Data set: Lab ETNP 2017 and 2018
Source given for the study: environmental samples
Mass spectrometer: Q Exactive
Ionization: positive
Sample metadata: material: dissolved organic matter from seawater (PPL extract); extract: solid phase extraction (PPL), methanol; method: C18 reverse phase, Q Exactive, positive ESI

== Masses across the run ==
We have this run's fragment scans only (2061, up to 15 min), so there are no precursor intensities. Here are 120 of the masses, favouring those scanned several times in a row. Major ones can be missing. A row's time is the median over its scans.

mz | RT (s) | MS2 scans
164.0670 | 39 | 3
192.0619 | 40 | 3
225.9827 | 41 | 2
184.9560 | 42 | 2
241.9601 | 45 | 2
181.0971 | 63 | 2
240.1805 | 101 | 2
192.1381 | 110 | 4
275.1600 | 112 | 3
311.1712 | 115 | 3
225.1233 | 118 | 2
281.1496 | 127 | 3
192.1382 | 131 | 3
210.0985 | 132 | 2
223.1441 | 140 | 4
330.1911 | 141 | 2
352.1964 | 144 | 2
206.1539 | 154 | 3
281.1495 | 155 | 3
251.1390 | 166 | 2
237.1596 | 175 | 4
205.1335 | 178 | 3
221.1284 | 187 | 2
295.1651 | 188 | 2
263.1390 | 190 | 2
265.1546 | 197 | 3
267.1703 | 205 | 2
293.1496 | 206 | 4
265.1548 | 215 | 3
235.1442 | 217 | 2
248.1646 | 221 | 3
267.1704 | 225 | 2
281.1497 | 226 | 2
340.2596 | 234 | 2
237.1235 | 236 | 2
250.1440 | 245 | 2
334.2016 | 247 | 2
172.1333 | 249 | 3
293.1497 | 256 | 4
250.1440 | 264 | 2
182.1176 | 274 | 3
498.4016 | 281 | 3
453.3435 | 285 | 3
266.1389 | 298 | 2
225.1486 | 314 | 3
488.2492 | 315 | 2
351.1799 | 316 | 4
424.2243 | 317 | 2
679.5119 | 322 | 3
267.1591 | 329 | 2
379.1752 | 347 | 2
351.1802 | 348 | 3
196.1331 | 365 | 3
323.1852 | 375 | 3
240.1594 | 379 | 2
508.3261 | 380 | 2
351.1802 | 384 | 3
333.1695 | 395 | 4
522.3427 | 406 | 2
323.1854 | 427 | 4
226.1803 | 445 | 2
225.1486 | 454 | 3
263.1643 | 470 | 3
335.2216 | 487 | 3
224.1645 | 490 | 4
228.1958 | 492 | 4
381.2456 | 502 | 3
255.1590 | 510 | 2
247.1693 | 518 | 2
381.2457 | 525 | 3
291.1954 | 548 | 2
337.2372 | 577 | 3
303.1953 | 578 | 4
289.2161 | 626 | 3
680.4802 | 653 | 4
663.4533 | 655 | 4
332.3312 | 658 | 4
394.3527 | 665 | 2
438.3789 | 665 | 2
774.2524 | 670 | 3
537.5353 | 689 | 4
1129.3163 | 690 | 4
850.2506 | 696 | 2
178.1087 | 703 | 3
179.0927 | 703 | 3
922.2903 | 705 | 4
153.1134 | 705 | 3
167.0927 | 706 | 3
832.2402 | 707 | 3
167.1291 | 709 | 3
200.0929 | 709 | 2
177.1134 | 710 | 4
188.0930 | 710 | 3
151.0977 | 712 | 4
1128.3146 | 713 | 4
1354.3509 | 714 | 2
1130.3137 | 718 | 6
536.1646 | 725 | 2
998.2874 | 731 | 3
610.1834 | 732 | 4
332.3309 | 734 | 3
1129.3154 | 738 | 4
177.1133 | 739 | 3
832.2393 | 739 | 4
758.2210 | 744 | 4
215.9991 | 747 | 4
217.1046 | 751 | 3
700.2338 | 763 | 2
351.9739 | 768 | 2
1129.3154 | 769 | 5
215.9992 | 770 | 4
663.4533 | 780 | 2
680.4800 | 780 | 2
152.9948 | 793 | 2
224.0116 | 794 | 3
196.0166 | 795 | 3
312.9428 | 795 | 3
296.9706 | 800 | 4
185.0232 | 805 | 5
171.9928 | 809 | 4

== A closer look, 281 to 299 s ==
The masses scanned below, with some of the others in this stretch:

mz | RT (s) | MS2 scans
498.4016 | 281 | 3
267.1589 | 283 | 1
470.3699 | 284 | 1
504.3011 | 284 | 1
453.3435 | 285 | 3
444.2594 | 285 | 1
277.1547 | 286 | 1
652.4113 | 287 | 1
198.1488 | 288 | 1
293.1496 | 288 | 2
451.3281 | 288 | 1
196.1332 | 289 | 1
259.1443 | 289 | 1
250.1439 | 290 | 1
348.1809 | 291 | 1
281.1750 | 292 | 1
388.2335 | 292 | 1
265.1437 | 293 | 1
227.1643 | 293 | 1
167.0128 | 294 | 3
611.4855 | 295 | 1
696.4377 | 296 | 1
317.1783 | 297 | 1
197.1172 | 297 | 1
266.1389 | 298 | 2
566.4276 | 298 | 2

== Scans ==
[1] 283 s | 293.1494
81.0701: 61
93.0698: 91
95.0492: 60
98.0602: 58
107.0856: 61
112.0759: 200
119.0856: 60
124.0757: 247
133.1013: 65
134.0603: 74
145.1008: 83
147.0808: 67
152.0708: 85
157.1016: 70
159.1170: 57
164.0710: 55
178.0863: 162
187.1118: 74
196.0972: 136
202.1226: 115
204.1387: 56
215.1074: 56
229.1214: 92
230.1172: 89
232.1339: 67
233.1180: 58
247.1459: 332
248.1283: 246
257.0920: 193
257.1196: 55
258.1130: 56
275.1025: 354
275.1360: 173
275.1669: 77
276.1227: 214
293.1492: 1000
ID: Ion formula C15H21N2O4+; adduct and structure open. (p = 0.99).
Peaks: m/z 81.0701 C6H9+; m/z 93.0698 C7H9+; m/z 95.0492 C6H7O+; m/z 98.0602 C5H8NO+; m/z 107.0856 C8H11+; m/z 112.0759 C6H10NO+; m/z 119.0856 C9H11+; m/z 124.0757 C7H10NO+; m/z 133.1013 C10H13+; m/z 134.0603 C8H8NO+; m/z 145.1008 C11H13+; m/z 147.0808 C10H11O+; m/z 152.0708 C8H10NO2+; m/z 157.1016 C12H13+; m/z 159.1170 C12H15+; m/z 164.0710 C9H10NO2+; m/z 178.0863 C10H12NO2+; m/z 187.1118 C13H15O+; m/z 196.0972 C10H14NO3+ loss of C5H7NO; m/z 202.1226 C13H16NO+ loss of C2H5NO3; m/z 204.1387 C13H18NO+ loss of C2H3NO3; m/z 215.1074 C14H15O2+ loss of CH6N2O2; m/z 230.1172 C14H16NO2+ loss of CH5NO2; m/z 232.1339 C14H18NO2+ loss of CH3NO2; m/z 233.1180 C14H17O3+ loss of CH4N2O; m/z 248.1283 C14H18NO3+ loss of CH3NO; m/z 258.1130 C15H16NO3+ loss of H2O + NH3; m/z 276.1227 C15H18NO4+ loss of NH3; m/z 293.1492 precursor
Structure candidates for C15H20N2O4 [M+H]+, most likely first: 0.11 Bripiodionen, CC(C)C1OC(=C2C(=O)C(CC(N)=O)N=C2O)C=CC1C; 0.08 Epiderstatin, CC1CC(C)C(O)=NC1=CC(=O)CC1CC(=O)N=C(O)C1; 0.81 other

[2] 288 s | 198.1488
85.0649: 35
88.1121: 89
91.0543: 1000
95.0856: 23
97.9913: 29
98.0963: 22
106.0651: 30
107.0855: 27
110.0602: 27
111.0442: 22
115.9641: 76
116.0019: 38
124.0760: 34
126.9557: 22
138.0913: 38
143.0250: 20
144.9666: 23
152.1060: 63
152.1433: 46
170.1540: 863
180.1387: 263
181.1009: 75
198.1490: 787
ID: Ion formula C11H20NO2+; adduct and structure open. (p = 0.99).
Peaks: m/z 88.1121 C5H14N+; m/z 91.0543 C7H7+; m/z 152.1433 C10H18N+ loss of CH2O2; m/z 170.1540 C10H20NO+ loss of CO; m/z 180.1387 C11H18NO+ loss of H2O; m/z 198.1490 precursor

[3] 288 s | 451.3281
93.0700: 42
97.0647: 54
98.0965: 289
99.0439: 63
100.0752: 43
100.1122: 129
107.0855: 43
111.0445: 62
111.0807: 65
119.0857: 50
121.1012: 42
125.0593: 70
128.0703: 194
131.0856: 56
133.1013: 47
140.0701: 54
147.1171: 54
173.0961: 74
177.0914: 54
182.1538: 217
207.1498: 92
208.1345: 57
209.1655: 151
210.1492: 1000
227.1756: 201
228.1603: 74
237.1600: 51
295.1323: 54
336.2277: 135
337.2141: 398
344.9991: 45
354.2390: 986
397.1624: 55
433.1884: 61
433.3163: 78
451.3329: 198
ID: C24H43N4O4+; most likely C24H42N4O4 as [M+H]+. No structure assigned. (p = 0.83). Class: Lactams.
Peaks: m/z 93.0700 C7H9+; m/z 97.0647 C6H9O+; m/z 98.0965 C6H12N+; m/z 99.0439 C5H7O2+; m/z 100.0752 C5H10NO+; m/z 100.1122 C6H14N+; m/z 107.0855 C8H11+; m/z 111.0445 C6H7O2+; m/z 111.0807 C7H11O+; m/z 119.0857 C9H11+; m/z 121.1012 C9H13+; m/z 125.0593 C7H9O2+; m/z 128.0703 C6H10NO2+; m/z 131.0856 C10H11+; m/z 133.1013 C10H13+; m/z 140.0701 C7H10NO2+; m/z 147.1171 C11H15+; m/z 173.0961 C12H13O+; m/z 177.0914 C11H13O2+; m/z 182.1538 C11H20NO+; m/z 207.1498 C12H19N2O+; m/z 209.1655 C12H21N2O+; m/z 210.1492 C12H20NO2+; m/z 227.1756 C12H23N2O2+; m/z 228.1603 C12H22NO3+; m/z 237.1600 C13H21N2O2+; m/z 336.2277 C18H30N3O3+; m/z 337.2141 C21H27N3O+•; m/z 354.2390 C18H32N3O4+ loss of C6H11N; m/z 433.3163 C24H41N4O3+ loss of H2O; m/z 451.3329 precursor
Structure candidates for C24H42N4O4 [M+H]+, most likely first: 0.15 O=C1CCCCC(=O)NCCCCCCNC(=O)CCCCC(=O)NCCCCC=CN1 (in silico); 0.85 other

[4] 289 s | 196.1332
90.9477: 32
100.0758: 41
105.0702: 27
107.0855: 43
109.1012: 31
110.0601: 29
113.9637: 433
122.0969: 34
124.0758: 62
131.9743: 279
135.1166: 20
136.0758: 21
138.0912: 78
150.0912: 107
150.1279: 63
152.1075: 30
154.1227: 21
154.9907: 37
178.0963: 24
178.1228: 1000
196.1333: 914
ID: Ion formula C11H18NO2+; adduct and structure open. (p = 0.99).
Peaks: m/z 100.0758 C5H10NO+ loss of C6H8O; m/z 107.0855 C8H11+ loss of C3H7NO2; m/z 124.0758 C7H10NO+ loss of C4H8O; m/z 138.0912 C8H12NO+ loss of C3H6O; m/z 150.0912 C9H12NO+ loss of C2H6O; m/z 150.1279 C10H16N+ loss of CH2O2; m/z 178.1228 C11H16NO+ loss of H2O; m/z 196.1333 precursor

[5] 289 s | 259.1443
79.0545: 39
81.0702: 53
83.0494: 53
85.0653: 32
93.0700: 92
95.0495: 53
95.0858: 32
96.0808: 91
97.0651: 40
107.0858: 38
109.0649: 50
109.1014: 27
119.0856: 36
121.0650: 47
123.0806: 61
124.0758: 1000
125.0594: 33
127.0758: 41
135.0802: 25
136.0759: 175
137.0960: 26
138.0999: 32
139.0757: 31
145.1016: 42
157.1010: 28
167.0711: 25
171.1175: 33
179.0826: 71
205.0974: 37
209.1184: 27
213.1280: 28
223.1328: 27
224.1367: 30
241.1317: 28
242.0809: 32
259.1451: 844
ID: Best ion formula, uncertain: C15H19N2O2+. (p = 0.56).
Peaks: m/z 81.0702 C6H9+; m/z 83.0494 C5H7O+; m/z 93.0700 C7H9+; m/z 95.0495 C6H7O+; m/z 96.0808 C6H10N+; m/z 109.0649 C7H9O+; m/z 121.0650 C8H9O+; m/z 123.0806 C8H11O+; m/z 124.0758 C7H10NO+; m/z 127.0758 C7H11O2+; m/z 136.0759 C8H10NO+; m/z 145.1016 C11H13+; m/z 179.0826 C9H11N2O2+ loss of C6H8; m/z 259.1451 precursor

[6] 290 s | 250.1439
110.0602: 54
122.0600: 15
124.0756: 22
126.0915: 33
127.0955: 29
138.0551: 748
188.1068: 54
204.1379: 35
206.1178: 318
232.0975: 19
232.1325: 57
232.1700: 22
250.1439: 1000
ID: Ion formula C14H20NO3+; adduct and structure open. (p = 0.99).
Peaks: m/z 110.0602 C6H8NO+; m/z 126.0915 C7H12NO+; m/z 138.0551 C7H8NO2+; m/z 188.1068 C12H14NO+ loss of C2H6O2; m/z 204.1379 C13H18NO+ loss of CH2O2; m/z 206.1178 C12H16NO2+ loss of C2H4O; m/z 232.1325 C14H18NO2+ loss of H2O; m/z 250.1439 precursor

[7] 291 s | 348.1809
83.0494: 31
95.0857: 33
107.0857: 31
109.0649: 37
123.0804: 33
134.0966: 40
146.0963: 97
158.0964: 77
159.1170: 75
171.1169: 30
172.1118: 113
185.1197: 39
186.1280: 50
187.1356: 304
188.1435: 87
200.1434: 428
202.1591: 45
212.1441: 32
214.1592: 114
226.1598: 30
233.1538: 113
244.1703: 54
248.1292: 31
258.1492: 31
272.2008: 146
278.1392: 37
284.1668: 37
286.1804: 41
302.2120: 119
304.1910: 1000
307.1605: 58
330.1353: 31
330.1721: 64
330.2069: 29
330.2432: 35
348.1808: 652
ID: Best ion formula, uncertain: C19H26NO5+. (p = 0.71).
Peaks: m/z 134.0966 C9H12N+; m/z 146.0963 C10H12N+; m/z 158.0964 C11H12N+; m/z 159.1170 C12H15+; m/z 172.1118 C12H14N+; m/z 186.1280 C13H16N+; m/z 187.1356 C13H17N+•; m/z 188.1435 C13H18N+; m/z 200.1434 C14H18N+; m/z 202.1591 C14H20N+; m/z 214.1592 C15H20N+; m/z 233.1538 C15H21O2+; m/z 244.1703 C16H22NO+; m/z 286.1804 C18H24NO2+ loss of CH2O3; m/z 304.1910 C18H26NO3+ loss of CO2; m/z 348.1808 precursor

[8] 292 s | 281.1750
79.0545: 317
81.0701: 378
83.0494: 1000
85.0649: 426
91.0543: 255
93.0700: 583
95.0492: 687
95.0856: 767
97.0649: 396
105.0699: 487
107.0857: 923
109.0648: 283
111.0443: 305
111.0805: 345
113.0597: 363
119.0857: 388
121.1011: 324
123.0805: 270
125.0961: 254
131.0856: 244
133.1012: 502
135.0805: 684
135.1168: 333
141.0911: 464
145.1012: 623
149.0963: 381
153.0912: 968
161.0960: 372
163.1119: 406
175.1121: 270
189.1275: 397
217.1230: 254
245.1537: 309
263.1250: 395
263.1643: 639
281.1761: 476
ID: Ion formula C16H25O4+; adduct and structure open. (p = 1.00).
Peaks: m/z 79.0545 C6H7+; m/z 81.0701 C6H9+; m/z 83.0494 C5H7O+; m/z 85.0649 C5H9O+; m/z 91.0543 C7H7+; m/z 93.0700 C7H9+; m/z 95.0492 C6H7O+; m/z 95.0856 C7H11+; m/z 97.0649 C6H9O+; m/z 105.0699 C8H9+; m/z 107.0857 C8H11+; m/z 109.0648 C7H9O+; m/z 111.0443 C6H7O2+; m/z 111.0805 C7H11O+; m/z 113.0597 C6H9O2+; m/z 119.0857 C9H11+; m/z 121.1011 C9H13+; m/z 123.0805 C8H11O+; m/z 125.0961 C8H13O+; m/z 131.0856 C10H11+; m/z 133.1012 C10H13+; m/z 135.0805 C9H11O+; m/z 135.1168 C10H15+; m/z 141.0911 C8H13O2+; m/z 145.1012 C11H13+; m/z 149.0963 C10H13O+; m/z 153.0912 C9H13O2+; m/z 161.0960 C11H13O+; m/z 163.1119 C11H15O+; m/z 175.1121 C12H15O+; m/z 189.1275 C13H17O+ loss of C3H8O3; m/z 217.1230 C14H17O2+; m/z 245.1537 C16H21O2+ loss of 2 H2O; m/z 263.1643 C16H23O3+ loss of H2O; m/z 281.1761 precursor

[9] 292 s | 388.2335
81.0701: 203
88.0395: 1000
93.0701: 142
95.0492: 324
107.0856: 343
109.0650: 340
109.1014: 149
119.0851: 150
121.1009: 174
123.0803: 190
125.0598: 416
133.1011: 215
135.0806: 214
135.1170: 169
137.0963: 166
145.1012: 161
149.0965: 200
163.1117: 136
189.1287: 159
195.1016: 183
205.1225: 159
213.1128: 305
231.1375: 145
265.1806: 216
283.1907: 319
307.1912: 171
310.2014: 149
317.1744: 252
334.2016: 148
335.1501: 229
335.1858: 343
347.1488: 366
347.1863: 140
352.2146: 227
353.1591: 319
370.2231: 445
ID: Best ion formula, uncertain: C19H34NO7+. (p = 0.75).
Peaks: m/z 81.0701 C6H9+; m/z 88.0395 C3H6NO2+; m/z 93.0701 C7H9+; m/z 95.0492 C6H7O+; m/z 107.0856 C8H11+; m/z 109.0650 C7H9O+; m/z 109.1014 C8H13+; m/z 119.0851 C9H11+; m/z 121.1009 C9H13+; m/z 123.0803 C8H11O+; m/z 125.0598 C7H9O2+; m/z 133.1011 C10H13+; m/z 135.0806 C9H11O+; m/z 135.1170 C10H15+; m/z 137.0963 C9H13O+; m/z 145.1012 C11H13+; m/z 149.0965 C10H13O+; m/z 163.1117 C11H15O+; m/z 195.1016 C11H15O3+; m/z 205.1225 C13H17O2+; m/z 213.1128 C11H17O4+; m/z 265.1806 C16H25O3+; m/z 283.1907 C16H27O4+; m/z 307.1912 C18H27O4+; m/z 310.2014 C17H28NO4+ loss of C2H6O3; m/z 317.1744 C19H25O4+; m/z 334.2016 C19H28NO4+ loss of 3 H2O; m/z 335.1858 C19H27O5+ loss of 2 H2O + NH3; m/z 370.2231 C19H32NO6+ loss of H2O

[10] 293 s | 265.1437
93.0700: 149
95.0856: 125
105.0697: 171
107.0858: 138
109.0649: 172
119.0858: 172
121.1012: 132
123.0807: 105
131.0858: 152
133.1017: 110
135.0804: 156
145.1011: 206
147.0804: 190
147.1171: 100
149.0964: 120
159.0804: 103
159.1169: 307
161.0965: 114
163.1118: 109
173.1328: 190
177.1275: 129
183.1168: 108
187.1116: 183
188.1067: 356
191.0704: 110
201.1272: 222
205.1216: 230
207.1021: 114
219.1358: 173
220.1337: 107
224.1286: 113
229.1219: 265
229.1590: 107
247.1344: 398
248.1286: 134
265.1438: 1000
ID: C15H21O4+; most likely C15H20O4 as [M+H]+. No structure assigned. (p = 0.93).
Peaks: m/z 93.0700 C7H9+; m/z 95.0856 C7H11+; m/z 105.0697 C8H9+; m/z 107.0858 C8H11+; m/z 109.0649 C7H9O+; m/z 119.0858 C9H11+; m/z 121.1012 C9H13+; m/z 123.0807 C8H11O+; m/z 131.0858 C10H11+; m/z 133.1017 C10H13+; m/z 135.0804 C9H11O+; m/z 145.1011 C11H13+; m/z 147.0804 C10H11O+; m/z 147.1171 C11H15+; m/z 149.0964 C10H13O+; m/z 159.0804 C11H11O+; m/z 159.1169 C12H15+; m/z 161.0965 C11H13O+; m/z 163.1118 C11H15O+; m/z 173.1328 C13H17+ loss of C2H4O4; m/z 177.1275 C12H17O+ loss of C3H4O3; m/z 183.1168 C14H15+; m/z 187.1116 C13H15O+ loss of C2H6O3; m/z 191.0704 C11H11O3+ loss of C4H10O; m/z 201.1272 C14H17O+ loss of CH2O2 + H2O; m/z 205.1216 C13H17O2+ loss of C2H4O2; m/z 207.1021 C12H15O3+ loss of C3H6O; m/z 229.1219 C15H17O2+ loss of 2 H2O; m/z 265.1438 precursor

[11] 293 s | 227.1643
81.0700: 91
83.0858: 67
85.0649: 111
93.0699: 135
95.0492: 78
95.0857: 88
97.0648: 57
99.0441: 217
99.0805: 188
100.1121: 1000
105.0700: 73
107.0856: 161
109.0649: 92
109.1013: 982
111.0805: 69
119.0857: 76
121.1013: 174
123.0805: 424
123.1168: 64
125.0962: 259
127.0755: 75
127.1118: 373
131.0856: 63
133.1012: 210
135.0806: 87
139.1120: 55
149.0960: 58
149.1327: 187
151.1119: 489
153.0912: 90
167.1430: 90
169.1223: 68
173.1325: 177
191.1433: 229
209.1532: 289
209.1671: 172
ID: C13H23O3+; most likely C13H22O3 as [M+H]+. No structure assigned. (p = 0.88).
Peaks: m/z 81.0700 C6H9+; m/z 83.0858 C6H11+; m/z 85.0649 C5H9O+; m/z 93.0699 C7H9+; m/z 95.0492 C6H7O+; m/z 95.0857 C7H11+; m/z 97.0648 C6H9O+; m/z 99.0441 C5H7O2+; m/z 99.0805 C6H11O+; m/z 105.0700 C8H9+; m/z 107.0856 C8H11+; m/z 109.0649 C7H9O+; m/z 109.1013 C8H13+; m/z 111.0805 C7H11O+; m/z 119.0857 C9H11+; m/z 121.1013 C9H13+; m/z 123.0805 C8H11O+; m/z 123.1168 C9H15+; m/z 125.0962 C8H13O+; m/z 127.0755 C7H11O2+; m/z 127.1118 C8H15O+; m/z 131.0856 C10H11+; m/z 133.1012 C10H13+; m/z 139.1120 C9H15O+ loss of C4H8O2; m/z 149.0960 C10H13O+; m/z 149.1327 C11H17+ loss of C2H6O3; m/z 151.1119 C10H15O+ loss of C3H8O2; m/z 153.0912 C9H13O2+ loss of C4H10O; m/z 167.1430 C11H19O+ loss of C2H4O2; m/z 169.1223 C10H17O2+ loss of C3H6O; m/z 173.1325 C13H17+ loss of 3 H2O; m/z 191.1433 C13H19O+ loss of 2 H2O; m/z 209.1532 C13H21O2+ loss of H2O
Structure candidates for C13H22O3 [M+H]+, most likely first: 0.19 6,6-dimethyl-2,5,10-undecanetrione, CC(=O)CCCC(C)(C)C(=O)CCC(C)=O; 0.81 other

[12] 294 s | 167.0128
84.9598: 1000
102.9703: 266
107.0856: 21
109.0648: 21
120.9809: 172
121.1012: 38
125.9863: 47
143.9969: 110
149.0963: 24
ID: Reads as inorganic or metal-containing ion. (p = 0.80)

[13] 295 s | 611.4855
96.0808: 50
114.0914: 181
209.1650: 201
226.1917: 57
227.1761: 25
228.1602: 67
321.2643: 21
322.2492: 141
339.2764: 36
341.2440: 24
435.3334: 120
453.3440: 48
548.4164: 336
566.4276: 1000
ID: Neutral losses: C2H7N to 566.4276. Fragments with one fitting formula: 114.0914 C6H12NO+, 96.0808 C6H10N+. No formula scored well. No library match.

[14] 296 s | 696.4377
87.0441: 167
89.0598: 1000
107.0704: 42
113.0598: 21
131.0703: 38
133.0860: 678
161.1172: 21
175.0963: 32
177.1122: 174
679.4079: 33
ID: [M+NH4]+ of C30H62O16, probably HO-PEG15-OH, OCCOCCOCCOCCOCCOCCOCCOCCOCCOCCOCCOCCOCCOCCOCCO. (p = 0.89). Class: Organooxygen compounds.
Peaks: m/z 87.0441 C4H7O2+; m/z 89.0598 C4H9O2+ (*CCOCCO); m/z 107.0704 C4H11O3+ (*OCCOCCO); m/z 133.0860 C6H13O3+ (*CCOCCOCCO); m/z 177.1122 C8H17O4+ (*CCOCCOCCOCCO)
Structure candidates for C30H62O16 [M+NH4]+, most likely first: 0.89 HO-PEG15-OH, OCCOCCOCCOCCOCCOCCOCCOCCOCCOCCOCCOCCOCCOCCOCCO; 0.11 other

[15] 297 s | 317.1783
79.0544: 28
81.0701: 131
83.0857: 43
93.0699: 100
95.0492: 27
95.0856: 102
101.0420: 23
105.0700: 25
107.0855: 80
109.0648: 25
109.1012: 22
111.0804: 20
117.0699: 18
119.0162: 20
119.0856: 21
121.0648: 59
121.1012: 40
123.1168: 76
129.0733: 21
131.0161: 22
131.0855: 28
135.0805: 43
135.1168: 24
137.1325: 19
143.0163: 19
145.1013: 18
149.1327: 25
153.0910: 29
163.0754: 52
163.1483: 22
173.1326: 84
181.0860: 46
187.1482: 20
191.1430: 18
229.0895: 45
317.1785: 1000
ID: Best ion formula, uncertain: C16H29O4S+. Another ion of the same compound would help confirm this. (p = 0.69).
Peaks: m/z 79.0544 C6H7+; m/z 81.0701 C6H9+; m/z 83.0857 C6H11+; m/z 93.0699 C7H9+; m/z 95.0492 C6H7O+; m/z 95.0856 C7H11+; m/z 101.0420 C5H9S+; m/z 105.0700 C8H9+; m/z 107.0855 C8H11+; m/z 109.0648 C7H9O+; m/z 109.1012 C8H13+; m/z 111.0804 C7H11O+; m/z 117.0699 C9H9+; m/z 119.0162 C4H7O2S+; m/z 119.0856 C9H11+; m/z 121.0648 C8H9O+; m/z 121.1012 C9H13+; m/z 123.1168 C9H15+; m/z 129.0733 C7H13S+; m/z 131.0161 C5H7O2S+; m/z 131.0855 C10H11+; m/z 135.0805 C9H11O+; m/z 135.1168 C10H15+; m/z 137.1325 C10H17+; m/z 143.0163 C6H7O2S+; m/z 145.1013 C11H13+; m/z 149.1327 C11H17+; m/z 153.0910 C9H13O2+; m/z 163.0754 C10H11O2+; m/z 163.1483 C12H19+; m/z 173.1326 C13H17+; m/z 181.0860 C10H13O3+; m/z 187.1482 C14H19+; m/z 191.1430 C13H19O+; m/z 229.0895 C11H17O3S+ loss of C5H12O; m/z 317.1785 precursor

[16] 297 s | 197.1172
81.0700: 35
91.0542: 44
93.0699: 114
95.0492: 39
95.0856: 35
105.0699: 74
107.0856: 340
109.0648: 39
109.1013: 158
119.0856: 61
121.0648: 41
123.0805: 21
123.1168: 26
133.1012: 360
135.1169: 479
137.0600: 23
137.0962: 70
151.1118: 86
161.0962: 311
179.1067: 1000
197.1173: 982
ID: C11H16O3, seen as [M+H]+. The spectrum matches Loliolide, CC1(C)CC(O)CC2(C)OC(=O)C=C12 (MSI level 2). Belongs to Organoheterocyclic compounds / Benzofurans.
Peaks: m/z 81.0700 C6H9+; m/z 91.0542 C7H7+; m/z 93.0699 C7H9+; m/z 95.0492 C6H7O+; m/z 95.0856 C7H11+; m/z 105.0699 C8H9+ loss of C3H8O3; m/z 107.0856 C8H11+ loss of C3H6O3; m/z 109.0648 C7H9O+ loss of C4H8O2; m/z 109.1013 C8H13+ loss of C3H4O3; m/z 119.0856 C9H11+ loss of C2H6O3; m/z 121.0648 C8H9O+ loss of C3H8O2; m/z 123.0805 C8H11O+ loss of C3H6O2; m/z 123.1168 C9H15+ loss of C2H2O3; m/z 133.1012 C10H13+ loss of CH2O2 + H2O; m/z 135.1169 C10H15+ loss of CH2O3; m/z 137.0600 C8H9O2+ loss of C3H8O; m/z 137.0962 C9H13O+ loss of C2H4O2; m/z 151.1118 C10H15O+ loss of CH2O2; m/z 161.0962 C11H13O+ loss of 2 H2O; m/z 179.1067 C11H15O2+ loss of H2O; m/z 197.1173 precursor

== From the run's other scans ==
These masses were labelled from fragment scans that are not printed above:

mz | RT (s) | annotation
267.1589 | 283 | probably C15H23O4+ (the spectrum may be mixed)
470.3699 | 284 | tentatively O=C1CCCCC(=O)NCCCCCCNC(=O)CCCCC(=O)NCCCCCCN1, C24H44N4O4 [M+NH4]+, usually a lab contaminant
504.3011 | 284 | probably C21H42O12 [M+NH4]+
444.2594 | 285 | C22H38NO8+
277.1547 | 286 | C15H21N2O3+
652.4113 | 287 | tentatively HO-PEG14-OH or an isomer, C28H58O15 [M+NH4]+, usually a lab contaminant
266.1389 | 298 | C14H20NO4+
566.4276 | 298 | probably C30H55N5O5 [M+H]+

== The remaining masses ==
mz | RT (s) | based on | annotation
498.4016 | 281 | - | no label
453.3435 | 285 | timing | probably [M+H]+ of the molecule that gives 470.3699 (tentatively O=C1CCCCC(=O)NCCCCCCNC(=O)CCCCC(=O)NCCCCCCN1), usually a lab contaminant
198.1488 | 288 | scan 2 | C11H20NO2+
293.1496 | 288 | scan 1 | C15H21N2O4+
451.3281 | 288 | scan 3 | probably C24H42N4O4 [M+H]+
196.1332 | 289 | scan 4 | C11H18NO2+
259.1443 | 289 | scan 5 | tentatively C15H19N2O2+
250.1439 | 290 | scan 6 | C14H20NO3+
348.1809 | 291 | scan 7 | tentatively C19H26NO5+
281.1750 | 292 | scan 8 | C16H25O4+
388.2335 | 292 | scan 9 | tentatively C19H34NO7+
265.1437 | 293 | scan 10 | probably C15H20O4 [M+H]+
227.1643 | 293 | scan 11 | probably C13H22O3 [M+H]+
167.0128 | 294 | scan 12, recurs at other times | probably an inorganic or metal-containing ion (perhaps background, or a peak's tail)
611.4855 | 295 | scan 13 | no label
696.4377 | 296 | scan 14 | likely HO-PEG15-OH, C30H62O16 [M+NH4]+, usually a lab contaminant
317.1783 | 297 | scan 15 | tentatively C16H29O4S+
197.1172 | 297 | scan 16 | putatively Loliolide, C11H16O3 [M+H]+

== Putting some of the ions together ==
- At 284 s, 2 masses probably come from one molecule, tentatively O=C1CCCCC(=O)NCCCCCCNC(=O)CCCCC(=O)NCCCCCCN1 (C24H44N4O4), usually a lab contaminant: 470.3699 [M+NH4]+ and 453.3435 [M+H]+.